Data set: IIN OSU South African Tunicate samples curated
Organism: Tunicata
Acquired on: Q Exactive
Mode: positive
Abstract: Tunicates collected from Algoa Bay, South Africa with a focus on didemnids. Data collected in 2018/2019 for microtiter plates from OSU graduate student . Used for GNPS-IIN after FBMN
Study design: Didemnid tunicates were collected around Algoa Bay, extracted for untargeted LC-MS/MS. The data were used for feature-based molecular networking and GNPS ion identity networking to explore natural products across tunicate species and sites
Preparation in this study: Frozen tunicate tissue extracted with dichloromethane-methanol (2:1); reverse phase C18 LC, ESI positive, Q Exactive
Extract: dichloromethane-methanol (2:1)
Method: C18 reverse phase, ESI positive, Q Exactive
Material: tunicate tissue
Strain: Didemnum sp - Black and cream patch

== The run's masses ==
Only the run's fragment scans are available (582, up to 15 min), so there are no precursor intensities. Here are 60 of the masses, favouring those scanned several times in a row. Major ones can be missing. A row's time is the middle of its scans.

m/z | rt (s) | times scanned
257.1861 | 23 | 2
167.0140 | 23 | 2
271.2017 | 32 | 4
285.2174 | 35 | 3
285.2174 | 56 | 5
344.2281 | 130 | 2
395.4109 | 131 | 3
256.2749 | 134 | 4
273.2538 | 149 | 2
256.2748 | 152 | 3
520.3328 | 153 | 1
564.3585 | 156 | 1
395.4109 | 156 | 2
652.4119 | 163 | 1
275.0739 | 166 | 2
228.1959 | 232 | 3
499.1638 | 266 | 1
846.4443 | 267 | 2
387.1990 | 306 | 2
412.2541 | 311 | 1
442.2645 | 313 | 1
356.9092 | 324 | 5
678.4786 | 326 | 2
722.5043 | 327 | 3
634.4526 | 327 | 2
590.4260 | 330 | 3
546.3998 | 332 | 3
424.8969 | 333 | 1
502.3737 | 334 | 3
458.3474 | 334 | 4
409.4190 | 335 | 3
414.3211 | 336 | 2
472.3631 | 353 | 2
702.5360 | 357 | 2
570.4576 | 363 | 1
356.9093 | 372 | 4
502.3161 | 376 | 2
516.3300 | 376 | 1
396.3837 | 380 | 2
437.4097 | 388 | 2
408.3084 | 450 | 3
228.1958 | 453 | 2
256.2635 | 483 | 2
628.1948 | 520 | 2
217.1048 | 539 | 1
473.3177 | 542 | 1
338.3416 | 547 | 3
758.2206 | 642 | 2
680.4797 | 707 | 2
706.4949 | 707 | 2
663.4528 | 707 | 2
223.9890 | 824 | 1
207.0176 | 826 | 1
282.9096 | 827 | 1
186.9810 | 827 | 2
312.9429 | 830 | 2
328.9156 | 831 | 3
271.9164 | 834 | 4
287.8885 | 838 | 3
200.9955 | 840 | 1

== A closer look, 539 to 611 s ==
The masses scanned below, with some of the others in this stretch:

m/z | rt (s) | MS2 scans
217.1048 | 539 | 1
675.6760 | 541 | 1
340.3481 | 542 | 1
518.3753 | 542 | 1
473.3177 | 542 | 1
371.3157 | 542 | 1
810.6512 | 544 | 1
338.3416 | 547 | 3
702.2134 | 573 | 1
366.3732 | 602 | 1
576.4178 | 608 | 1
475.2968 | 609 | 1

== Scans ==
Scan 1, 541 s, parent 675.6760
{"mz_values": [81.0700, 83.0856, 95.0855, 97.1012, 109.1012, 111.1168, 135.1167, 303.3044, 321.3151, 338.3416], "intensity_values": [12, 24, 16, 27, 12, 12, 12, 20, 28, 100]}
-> Ion formula C44H87N2O2+; adduct and structure open. Class: Fatty Acyls.
Assigned peaks: 81.0700: C6H9+; 83.0856: C6H11+; 95.0855: C7H11+; 97.1012: C7H13+; 109.1012: C8H13+; 111.1168: C8H15+; 135.1167: C10H15+; 303.3044: C22H39+; 321.3151: C22H41O+; 338.3416: C22H44NO+

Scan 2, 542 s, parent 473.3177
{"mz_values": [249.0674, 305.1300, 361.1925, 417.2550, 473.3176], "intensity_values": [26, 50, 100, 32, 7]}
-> Likely formula C29H45O3P ([M+H]+, ion C29H46O3P+). Class: Benzene and substituted derivatives.
Possible structures for C29H45O3P [M+H]+ (probability): CC(C)(C)c1ccc(OP(C)(=O)Oc2ccc(C(C)(C)C)cc2C(C)(C)C)c(C(C)(C)C)c1 (0.25); bis(2,4-ditert-butylphenyl) methyl phosphite, COP(Oc1ccc(C(C)(C)C)cc1C(C)(C)C)Oc1ccc(C(C)(C)C)cc1C(C)(C)C (0.14); Cc1cc(C(C)(C)C)c(OP(O)Oc2ccc(C(C)(C)C)cc2C(C)(C)C)c(C(C)(C)C)c1 (0.11); not listed (0.50)
Assigned peaks: 249.0674: C13H14O3P+; 305.1300: C17H22O3P+; 361.1925: C21H30O3P+; 417.2550: C25H38O3P+ (C4H8 lost); 473.3176: precursor

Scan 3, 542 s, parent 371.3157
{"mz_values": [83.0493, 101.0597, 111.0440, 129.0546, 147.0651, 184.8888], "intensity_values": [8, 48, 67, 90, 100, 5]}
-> C22H42O4, [M+H]+: Di(2-ethylhexyl) adipate or an isomer (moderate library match). CCCCC(CC)COC(=O)CCCCC(=O)OCC(CC)CCCC. Class: Fatty Acyls.
Assigned peaks: 83.0493: C5H7O+; 101.0597: C5H9O2+; 111.0440: C6H7O2+; 129.0546: C6H9O3+; 147.0651: C6H11O4+

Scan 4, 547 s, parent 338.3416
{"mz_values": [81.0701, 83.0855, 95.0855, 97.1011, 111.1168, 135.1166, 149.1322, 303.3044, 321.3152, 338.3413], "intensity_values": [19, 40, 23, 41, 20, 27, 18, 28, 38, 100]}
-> Likely formula C22H43NO ([M+H]+, ion C22H44NO+). Class: Fatty Acyls.
Assigned peaks: 81.0701: C6H9+; 83.0855: C6H11+; 95.0855: C7H11+; 97.1011: C7H13+; 111.1168: C8H15+; 135.1166: C10H15+; 149.1322: C11H17+; 303.3044: C22H39+ (H2O + NH3 lost); 321.3152: C22H41O+ (NH3 lost); 338.3413: precursor

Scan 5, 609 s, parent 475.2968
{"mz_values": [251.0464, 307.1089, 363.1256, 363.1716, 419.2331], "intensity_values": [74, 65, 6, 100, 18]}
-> Likely formula C28H43O4P ([M+H]+, ion C28H44O4P+). Class: Organic phosphoric acids and derivatives.
Possible structures for C28H43O4P [M+H]+ (probability): bis(2,4-ditert-butylphenyl) hydrogen phosphate, CC(C)(C)c1ccc(OP(=O)(O)Oc2ccc(C(C)(C)C)cc2C(C)(C)C)c(C(C)(C)C)c1 (0.36); not listed (0.64)
Assigned peaks: 251.0464: C12H12O4P+; 307.1089: C16H20O4P+; 363.1716: C20H28O4P+; 419.2331: C24H36O4P+ (C4H8 lost)

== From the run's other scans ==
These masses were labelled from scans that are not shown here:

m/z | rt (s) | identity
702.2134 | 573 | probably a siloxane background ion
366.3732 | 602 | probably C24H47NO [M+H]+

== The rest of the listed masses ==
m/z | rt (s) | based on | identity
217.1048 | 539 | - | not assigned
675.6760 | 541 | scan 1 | C44H87N2O2+
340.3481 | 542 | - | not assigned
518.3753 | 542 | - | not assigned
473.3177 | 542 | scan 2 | probably C29H45O3P [M+H]+
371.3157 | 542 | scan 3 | tentatively Di(2-ethylhexyl) adipate or an isomer, C22H42O4 [M+H]+, usually a lab contaminant
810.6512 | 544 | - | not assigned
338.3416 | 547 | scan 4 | probably C22H43NO [M+H]+
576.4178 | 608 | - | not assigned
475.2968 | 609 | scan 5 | probably C28H43O4P [M+H]+